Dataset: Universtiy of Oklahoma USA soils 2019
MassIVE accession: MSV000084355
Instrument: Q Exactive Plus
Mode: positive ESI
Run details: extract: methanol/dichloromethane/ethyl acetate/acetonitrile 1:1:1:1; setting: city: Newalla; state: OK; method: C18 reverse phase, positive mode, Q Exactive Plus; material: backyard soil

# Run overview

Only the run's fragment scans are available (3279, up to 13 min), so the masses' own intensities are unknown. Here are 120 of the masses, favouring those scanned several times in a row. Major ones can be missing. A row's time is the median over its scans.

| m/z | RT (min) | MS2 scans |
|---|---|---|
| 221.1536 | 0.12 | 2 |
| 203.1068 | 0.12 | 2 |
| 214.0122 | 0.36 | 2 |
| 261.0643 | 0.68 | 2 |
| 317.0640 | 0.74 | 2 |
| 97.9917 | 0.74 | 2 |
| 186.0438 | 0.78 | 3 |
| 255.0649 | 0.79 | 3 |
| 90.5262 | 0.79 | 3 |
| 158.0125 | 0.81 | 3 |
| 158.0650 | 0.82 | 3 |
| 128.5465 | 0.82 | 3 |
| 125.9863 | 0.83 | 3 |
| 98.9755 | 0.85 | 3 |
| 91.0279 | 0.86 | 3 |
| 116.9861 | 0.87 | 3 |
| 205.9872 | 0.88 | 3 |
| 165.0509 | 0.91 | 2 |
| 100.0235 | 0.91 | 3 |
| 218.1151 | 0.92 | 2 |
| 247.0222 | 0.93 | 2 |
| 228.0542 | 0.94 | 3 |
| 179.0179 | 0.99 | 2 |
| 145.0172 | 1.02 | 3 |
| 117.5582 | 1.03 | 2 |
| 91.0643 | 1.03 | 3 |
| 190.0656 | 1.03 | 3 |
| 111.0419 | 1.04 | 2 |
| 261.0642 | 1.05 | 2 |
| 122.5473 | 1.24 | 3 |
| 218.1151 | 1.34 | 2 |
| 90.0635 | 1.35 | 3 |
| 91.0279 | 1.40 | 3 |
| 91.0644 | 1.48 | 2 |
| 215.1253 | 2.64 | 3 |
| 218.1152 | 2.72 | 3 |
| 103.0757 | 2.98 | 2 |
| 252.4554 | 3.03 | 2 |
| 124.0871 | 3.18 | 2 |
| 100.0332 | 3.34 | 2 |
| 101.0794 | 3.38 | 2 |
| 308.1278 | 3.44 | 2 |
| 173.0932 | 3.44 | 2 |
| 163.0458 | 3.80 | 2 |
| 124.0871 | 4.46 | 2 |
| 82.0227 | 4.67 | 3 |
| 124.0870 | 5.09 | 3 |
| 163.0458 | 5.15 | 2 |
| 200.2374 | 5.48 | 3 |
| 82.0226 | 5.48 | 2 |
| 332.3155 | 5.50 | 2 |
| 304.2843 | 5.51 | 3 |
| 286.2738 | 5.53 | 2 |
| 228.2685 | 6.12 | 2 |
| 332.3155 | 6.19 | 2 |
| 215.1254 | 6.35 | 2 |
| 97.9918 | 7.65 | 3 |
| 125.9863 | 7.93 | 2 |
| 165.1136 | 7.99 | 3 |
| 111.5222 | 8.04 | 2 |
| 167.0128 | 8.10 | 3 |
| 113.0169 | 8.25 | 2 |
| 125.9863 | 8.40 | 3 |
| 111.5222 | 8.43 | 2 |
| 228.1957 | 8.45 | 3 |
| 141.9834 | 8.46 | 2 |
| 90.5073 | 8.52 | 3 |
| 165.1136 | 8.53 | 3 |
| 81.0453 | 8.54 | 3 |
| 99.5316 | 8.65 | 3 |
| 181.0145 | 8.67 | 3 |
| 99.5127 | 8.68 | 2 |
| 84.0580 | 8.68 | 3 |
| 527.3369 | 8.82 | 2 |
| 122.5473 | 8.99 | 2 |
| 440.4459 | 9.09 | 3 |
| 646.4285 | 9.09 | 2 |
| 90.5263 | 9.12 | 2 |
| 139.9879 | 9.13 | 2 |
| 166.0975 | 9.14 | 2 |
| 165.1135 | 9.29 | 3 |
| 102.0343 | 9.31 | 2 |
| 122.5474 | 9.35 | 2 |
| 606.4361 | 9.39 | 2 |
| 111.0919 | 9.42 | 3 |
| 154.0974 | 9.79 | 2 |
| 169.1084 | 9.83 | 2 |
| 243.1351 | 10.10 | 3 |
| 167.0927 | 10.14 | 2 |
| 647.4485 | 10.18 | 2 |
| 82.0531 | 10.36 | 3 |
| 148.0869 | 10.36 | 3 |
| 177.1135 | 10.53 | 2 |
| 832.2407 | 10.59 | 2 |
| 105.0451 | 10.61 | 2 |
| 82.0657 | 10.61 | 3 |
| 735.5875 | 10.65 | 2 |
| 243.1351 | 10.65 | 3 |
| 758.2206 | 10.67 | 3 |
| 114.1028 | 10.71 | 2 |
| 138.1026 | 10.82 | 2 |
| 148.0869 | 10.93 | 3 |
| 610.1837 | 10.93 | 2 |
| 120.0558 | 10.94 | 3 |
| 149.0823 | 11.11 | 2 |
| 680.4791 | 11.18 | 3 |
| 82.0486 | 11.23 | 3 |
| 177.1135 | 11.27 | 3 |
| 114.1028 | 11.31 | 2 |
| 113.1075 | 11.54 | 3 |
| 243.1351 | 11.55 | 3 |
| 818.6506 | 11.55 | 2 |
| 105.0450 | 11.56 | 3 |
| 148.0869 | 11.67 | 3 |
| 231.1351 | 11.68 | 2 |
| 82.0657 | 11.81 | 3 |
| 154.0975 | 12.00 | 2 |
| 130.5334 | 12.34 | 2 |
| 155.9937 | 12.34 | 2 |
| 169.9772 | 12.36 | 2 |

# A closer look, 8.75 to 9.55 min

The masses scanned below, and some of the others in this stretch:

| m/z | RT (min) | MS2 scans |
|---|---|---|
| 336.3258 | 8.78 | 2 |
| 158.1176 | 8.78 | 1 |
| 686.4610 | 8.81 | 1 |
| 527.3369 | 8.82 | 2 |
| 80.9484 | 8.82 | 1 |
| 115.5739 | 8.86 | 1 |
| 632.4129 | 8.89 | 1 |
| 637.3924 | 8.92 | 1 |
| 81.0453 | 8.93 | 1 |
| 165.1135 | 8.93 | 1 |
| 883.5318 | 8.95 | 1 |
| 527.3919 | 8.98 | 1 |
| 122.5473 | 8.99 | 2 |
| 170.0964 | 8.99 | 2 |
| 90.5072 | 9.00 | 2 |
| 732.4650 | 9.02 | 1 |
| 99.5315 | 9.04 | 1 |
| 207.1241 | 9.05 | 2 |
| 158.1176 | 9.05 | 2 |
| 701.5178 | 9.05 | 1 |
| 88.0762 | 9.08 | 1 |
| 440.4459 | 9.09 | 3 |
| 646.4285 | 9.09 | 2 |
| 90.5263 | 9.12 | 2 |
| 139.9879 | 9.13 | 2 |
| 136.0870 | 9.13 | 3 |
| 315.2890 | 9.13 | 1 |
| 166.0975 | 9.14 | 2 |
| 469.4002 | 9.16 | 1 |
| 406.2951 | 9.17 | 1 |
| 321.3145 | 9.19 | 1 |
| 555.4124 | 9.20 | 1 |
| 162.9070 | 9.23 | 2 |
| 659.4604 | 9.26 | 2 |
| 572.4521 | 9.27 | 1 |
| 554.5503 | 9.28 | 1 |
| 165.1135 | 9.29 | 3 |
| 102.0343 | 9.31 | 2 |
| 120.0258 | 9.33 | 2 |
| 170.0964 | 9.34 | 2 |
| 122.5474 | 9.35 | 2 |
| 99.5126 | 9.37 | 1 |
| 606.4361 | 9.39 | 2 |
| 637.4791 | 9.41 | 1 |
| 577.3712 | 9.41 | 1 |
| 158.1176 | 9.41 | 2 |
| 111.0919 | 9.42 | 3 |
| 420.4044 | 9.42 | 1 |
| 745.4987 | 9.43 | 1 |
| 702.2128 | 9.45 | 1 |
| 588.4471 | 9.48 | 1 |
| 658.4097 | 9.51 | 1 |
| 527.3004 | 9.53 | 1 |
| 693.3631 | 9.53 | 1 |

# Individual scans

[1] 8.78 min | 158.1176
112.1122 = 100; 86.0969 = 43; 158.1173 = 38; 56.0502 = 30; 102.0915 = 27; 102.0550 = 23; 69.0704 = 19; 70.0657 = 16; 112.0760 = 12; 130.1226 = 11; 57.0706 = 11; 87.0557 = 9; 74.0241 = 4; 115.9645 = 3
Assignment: Peaks explained: 112.1122 C7H14N+, 86.0969 C5H12N+, 56.0502 C3H6N+. Ion C8H16NO2+, likely [M+H]+ of C8H15NO2; structure open.
Possible structures for C8H15NO2 [M+H]+ (probability):
  2-(ethenylamino)-4-methylpentanoic acid, C=CNC(CC(C)C)C(=O)O (0.13)
  2-methyl-4-(2-methylpropyl)-1,3-oxazolidin-5-one, CC(C)CC1NC(C)OC1=O (0.04)
  other (0.83)

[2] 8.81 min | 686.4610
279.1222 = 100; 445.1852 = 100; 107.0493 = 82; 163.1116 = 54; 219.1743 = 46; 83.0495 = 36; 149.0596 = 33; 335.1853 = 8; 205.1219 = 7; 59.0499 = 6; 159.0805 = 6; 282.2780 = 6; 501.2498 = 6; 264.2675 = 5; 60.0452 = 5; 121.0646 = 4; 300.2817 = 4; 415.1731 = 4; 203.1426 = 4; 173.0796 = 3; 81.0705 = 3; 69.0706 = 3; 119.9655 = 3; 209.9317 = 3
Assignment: Ion C40H64NO8+, likely [M+NH4]+ of C40H60O8; structure open. Class: Benzene and substituted derivatives.
Possible structures for C40H60O8 [M+NH4]+ (probability):
  CC(C)(C)c1cc(CCC(=O)OCC2(COC(=O)CCc3cc(C(C)(C)C)c(O)c(C(C)(C)C)c3)COCOC2)cc(C(C)(C)C)c1O (in silico) (0.19)
  CC(COC=O)(COC(=O)CCc1cc(C(C)(C)C)c(O)c(C(C)(C)C)c1)COC(=O)CCc1cc(C(C)(C)C)c(O)c(C(C)(C)C)c1 (0.05)
  other (0.76)

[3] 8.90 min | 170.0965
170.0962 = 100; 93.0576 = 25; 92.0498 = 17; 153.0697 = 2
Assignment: Assigned product ions: 153.0697 C12H9+, 92.0498 C6H6N+. Ion formula C12H12N+; adduct and structure open. Class: Benzene and substituted derivatives.

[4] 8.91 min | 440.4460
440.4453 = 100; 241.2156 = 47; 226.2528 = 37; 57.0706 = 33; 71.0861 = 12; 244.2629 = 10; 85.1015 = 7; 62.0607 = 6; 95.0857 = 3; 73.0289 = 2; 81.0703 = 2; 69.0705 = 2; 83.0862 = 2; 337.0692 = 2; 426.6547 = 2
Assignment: Ion C28H58NO2+, likely [M+H]+ of C28H57NO2; structure open.

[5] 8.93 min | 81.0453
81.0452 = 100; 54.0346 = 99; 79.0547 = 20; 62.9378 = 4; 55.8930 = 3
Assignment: Ion C4H5N2+, likely [M+H]+ of C4H4N2; structure open.
Possible structures for C4H4N2 [M+H]+ (probability):
  Pyrimidine, c1cncnc1 (0.21)
  Pyrazine, c1cnccn1 (0.16)
  Pyridazine, c1ccnnc1 (0.06)
  other (0.57)

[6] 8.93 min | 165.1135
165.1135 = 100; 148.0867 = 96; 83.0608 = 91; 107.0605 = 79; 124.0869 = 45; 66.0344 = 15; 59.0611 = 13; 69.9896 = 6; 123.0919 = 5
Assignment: Ion formula C8H13N4+; adduct and structure open.

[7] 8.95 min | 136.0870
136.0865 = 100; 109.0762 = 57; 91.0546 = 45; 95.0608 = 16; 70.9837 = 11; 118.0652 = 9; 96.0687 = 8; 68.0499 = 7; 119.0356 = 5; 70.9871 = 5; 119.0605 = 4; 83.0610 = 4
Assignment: Ion formula C7H10N3+; adduct and structure open.

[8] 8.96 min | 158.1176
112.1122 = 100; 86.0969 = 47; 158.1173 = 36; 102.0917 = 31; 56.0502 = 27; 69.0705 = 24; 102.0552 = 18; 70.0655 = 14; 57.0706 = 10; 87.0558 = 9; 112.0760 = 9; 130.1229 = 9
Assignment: Fragments: 112.1122 C7H14N+, 86.0969 C5H12N+. Ion C8H16NO2+, likely [M+H]+ of C8H15NO2; structure open.
Possible structures for C8H15NO2 [M+H]+ (probability):
  2-(ethenylamino)-4-methylpentanoic acid, C=CNC(CC(C)C)C(=O)O (0.13)
  2-methyl-4-(2-methylpropyl)-1,3-oxazolidin-5-one, CC(C)CC1NC(C)OC1=O (0.04)
  other (0.83)

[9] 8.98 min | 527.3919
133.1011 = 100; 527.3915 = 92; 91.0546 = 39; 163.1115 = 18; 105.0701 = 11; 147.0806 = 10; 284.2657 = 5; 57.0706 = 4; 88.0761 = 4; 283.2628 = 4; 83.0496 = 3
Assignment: Ion C28H56NaO7+, likely [M+Na]+ of C28H56O7; structure open.
Possible structures for C28H56O7 [M+Na]+ (probability):
  CCCCCCCCCCCCCCCCCC(=O)OCCOCCOCCOCCOCCO (0.19)
  CCCCCCCCCCCCCCCC(=O)OCCOCCOCCOCCOCCOCC (0.09)
  other (0.72)

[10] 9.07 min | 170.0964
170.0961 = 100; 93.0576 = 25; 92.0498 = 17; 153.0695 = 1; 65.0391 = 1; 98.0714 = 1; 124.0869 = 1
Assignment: Assigned ions: 153.0695 C12H9+, 92.0498 C6H6N+, 65.0391 C5H5+. Ion formula C12H12N+; adduct and structure open. Class: Benzene and substituted derivatives.

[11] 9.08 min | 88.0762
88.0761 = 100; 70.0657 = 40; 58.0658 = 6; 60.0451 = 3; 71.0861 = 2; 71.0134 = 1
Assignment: Ion formula C4H10NO+; adduct and structure open.

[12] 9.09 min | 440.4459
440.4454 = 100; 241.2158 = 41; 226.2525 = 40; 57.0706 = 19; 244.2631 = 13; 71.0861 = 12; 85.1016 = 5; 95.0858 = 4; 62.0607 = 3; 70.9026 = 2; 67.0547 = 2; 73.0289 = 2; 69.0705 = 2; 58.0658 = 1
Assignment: Ion C28H58NO2+, likely [M+H]+ of C28H57NO2; structure open. Class: Fatty Acyls.

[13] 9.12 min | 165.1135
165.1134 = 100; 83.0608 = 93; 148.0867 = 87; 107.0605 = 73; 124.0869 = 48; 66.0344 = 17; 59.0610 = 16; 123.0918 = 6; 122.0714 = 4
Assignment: Ion formula C8H13N4+; adduct and structure open.

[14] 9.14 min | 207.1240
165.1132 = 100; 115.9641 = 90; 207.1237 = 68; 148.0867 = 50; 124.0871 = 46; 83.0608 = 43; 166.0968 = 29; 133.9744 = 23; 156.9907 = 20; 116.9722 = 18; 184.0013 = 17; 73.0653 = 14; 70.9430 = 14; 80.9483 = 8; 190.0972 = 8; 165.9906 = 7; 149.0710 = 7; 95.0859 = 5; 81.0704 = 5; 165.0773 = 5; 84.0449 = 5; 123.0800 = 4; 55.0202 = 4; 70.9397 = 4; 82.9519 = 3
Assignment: Assigned ions: 165.1132 C8H13N4+, 148.0867 C8H10N3+, 124.0871 C6H10N3+. Ion formula C10H15N4O+; adduct and structure open.

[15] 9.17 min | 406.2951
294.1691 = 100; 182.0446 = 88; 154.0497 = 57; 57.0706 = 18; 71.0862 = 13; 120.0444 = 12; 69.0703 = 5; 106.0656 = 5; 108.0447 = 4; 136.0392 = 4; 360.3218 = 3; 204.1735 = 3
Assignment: Ion C24H40NO4+, likely [M+H]+ of C24H39NO4; structure open.
Possible structures for C24H39NO4 [M+H]+ (probability):
  dioctyl 5-aminobenzene-1,3-dicarboxylate, CCCCCCCCOC(=O)c1cc(N)cc(C(=O)OCCCCCCCC)c1 (0.08)
  bis(2-ethylhexyl) 5-aminobenzene-1,3-dicarboxylate, CCCCC(CC)COC(=O)c1cc(N)cc(C(=O)OCC(CC)CCCC)c1 (0.05)
  other (0.87)

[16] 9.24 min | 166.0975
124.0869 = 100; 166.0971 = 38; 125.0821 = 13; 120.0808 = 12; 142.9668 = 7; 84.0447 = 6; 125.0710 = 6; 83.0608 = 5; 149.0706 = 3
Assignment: Ion C8H12N3O+, likely [M+H]+ of C8H11N3O; structure open.
Possible structures for C8H11N3O [M+H]+ (probability):
  N-(2,5-dimethylpyrimidin-4-yl)acetamide, CC(=O)Nc1nc(C)ncc1C (in silico) (0.09)
  CC(=O)Nc1cnc(C)nc1C (in silico) (0.04)
  CC(=O)Nc1nc(C)cnc1C (in silico) (0.04)
  other (0.83)

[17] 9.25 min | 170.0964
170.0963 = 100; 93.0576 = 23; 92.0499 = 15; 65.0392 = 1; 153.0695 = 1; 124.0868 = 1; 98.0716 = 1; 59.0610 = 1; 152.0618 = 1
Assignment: Peaks explained: 153.0695 C12H9+, 92.0499 C6H6N+, 65.0392 C5H5+. Ion formula C12H12N+; adduct and structure open. Class: Benzene and substituted derivatives.

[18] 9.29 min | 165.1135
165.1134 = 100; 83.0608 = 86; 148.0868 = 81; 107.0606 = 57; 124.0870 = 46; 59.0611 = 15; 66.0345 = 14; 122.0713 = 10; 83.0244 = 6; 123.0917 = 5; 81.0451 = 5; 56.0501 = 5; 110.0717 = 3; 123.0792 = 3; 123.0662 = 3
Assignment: Fragments: 148.0868 C8H10N3+, 124.0870 C6H10N3+, 107.0606 C6H7N2+, 83.0608 C4H7N2+, 66.0345 C4H4N+, 59.0611 C2H7N2+. Ion formula C8H13N4+; adduct and structure open.

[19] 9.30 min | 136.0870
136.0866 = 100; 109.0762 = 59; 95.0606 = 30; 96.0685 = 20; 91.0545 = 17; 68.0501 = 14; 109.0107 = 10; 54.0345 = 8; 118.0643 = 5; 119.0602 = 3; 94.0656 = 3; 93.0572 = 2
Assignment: Ion formula C7H10N3+; adduct and structure open.

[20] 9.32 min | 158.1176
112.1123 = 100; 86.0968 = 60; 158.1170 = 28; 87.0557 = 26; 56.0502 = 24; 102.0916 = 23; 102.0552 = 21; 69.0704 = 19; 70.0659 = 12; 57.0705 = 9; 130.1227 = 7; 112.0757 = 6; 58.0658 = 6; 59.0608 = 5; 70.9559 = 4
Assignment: Ion C8H16NO2+, likely [M+H]+ of C8H15NO2; structure open.
Possible structures for C8H15NO2 [M+H]+ (probability):
  2-(ethenylamino)-4-methylpentanoic acid, C=CNC(CC(C)C)C(=O)O (0.13)
  2-methyl-4-(2-methylpropyl)-1,3-oxazolidin-5-one, CC(C)CC1NC(C)OC1=O (0.04)
  other (0.83)

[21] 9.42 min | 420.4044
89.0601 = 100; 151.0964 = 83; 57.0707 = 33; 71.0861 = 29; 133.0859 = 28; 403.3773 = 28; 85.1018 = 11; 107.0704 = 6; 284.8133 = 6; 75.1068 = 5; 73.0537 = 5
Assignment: Assigned product ions: 403.3773 C24H51O4+, 151.0964 C6H15O4+, 71.0861 C5H11+, 57.0707 C4H9+. Ion C24H54NO4+, likely [M+NH4]+ of C24H50O4; structure open. Class: Organooxygen compounds.
Possible structures for C24H50O4 [M+NH4]+ (probability):
  2-[2-(2-octadecoxyethoxy)ethoxy]ethanol, CCCCCCCCCCCCCCCCCCOCCOCCOCCO (0.46)
  CC(C)CCCCCCCCCCCCCCCOCCOCCOCCO (in silico) (0.06)
  other (0.48)

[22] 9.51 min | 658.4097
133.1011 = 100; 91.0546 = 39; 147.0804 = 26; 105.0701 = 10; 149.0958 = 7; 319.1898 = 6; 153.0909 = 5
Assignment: Ranked ion formulas (unconfirmed): C41H56NO6+ 0.12. Fragments with one fitting formula: 133.1011 C10H13+, 105.0701 C8H9+, 91.0546 C7H7+. Commonly read as 91.0546 (benzyl or tropylium), though other structures fit.

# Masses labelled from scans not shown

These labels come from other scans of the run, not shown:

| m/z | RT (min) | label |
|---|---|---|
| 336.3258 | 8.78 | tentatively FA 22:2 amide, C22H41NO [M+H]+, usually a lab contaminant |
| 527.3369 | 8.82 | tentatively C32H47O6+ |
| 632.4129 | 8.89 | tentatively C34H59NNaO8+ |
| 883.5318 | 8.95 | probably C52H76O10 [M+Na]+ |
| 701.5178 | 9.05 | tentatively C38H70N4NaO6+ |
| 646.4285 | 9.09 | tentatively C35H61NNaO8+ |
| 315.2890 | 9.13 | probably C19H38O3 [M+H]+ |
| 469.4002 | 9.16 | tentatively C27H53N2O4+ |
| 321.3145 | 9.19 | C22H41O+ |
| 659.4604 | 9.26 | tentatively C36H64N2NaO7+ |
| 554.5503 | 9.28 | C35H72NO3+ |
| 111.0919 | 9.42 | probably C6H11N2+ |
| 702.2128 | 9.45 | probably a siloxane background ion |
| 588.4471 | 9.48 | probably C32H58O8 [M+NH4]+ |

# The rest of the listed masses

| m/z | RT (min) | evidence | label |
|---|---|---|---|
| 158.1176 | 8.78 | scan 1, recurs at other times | probably C8H15NO2 [M+H]+ (perhaps background, or a peak's tail) |
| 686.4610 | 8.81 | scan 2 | probably C40H60O8 [M+NH4]+ |
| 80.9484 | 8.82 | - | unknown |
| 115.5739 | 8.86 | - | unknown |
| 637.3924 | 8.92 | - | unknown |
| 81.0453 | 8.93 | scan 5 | probably C4H4N2 [M+H]+ |
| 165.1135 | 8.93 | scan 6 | C8H13N4+ |
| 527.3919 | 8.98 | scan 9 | probably C28H56O7 [M+Na]+ |
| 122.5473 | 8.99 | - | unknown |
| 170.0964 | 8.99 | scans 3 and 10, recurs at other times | C12H12N+ (perhaps background, or a peak's tail) |
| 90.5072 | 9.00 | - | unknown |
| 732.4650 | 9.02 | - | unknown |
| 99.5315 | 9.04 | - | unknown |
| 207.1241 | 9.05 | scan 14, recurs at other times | C10H15N4O+ (perhaps background, or a peak's tail) |
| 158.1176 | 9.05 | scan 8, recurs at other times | probably C8H15NO2 [M+H]+ (perhaps background, or a peak's tail) |
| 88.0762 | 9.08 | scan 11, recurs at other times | C4H10NO+ (perhaps background, or a peak's tail) |
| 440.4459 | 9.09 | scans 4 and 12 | probably C28H57NO2 [M+H]+ |
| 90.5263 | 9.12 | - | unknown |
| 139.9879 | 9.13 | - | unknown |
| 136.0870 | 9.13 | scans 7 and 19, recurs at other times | C7H10N3+ (perhaps background, or a peak's tail) |
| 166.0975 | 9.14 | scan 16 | probably C8H11N3O [M+H]+ |
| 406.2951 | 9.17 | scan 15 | probably C24H39NO4 [M+H]+ |
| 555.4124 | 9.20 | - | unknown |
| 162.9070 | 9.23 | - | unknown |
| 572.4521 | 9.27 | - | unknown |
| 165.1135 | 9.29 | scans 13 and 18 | C8H13N4+ |
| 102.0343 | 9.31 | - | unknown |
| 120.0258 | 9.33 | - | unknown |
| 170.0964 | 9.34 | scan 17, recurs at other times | C12H12N+ (perhaps background, or a peak's tail) |
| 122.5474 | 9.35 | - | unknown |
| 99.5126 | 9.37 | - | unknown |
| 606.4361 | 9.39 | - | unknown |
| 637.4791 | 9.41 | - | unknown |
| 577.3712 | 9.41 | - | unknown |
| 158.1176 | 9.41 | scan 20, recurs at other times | probably C8H15NO2 [M+H]+ (perhaps background, or a peak's tail) |
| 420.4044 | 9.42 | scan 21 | probably C24H50O4 [M+NH4]+ |
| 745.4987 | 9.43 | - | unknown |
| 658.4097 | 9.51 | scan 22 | unknown |
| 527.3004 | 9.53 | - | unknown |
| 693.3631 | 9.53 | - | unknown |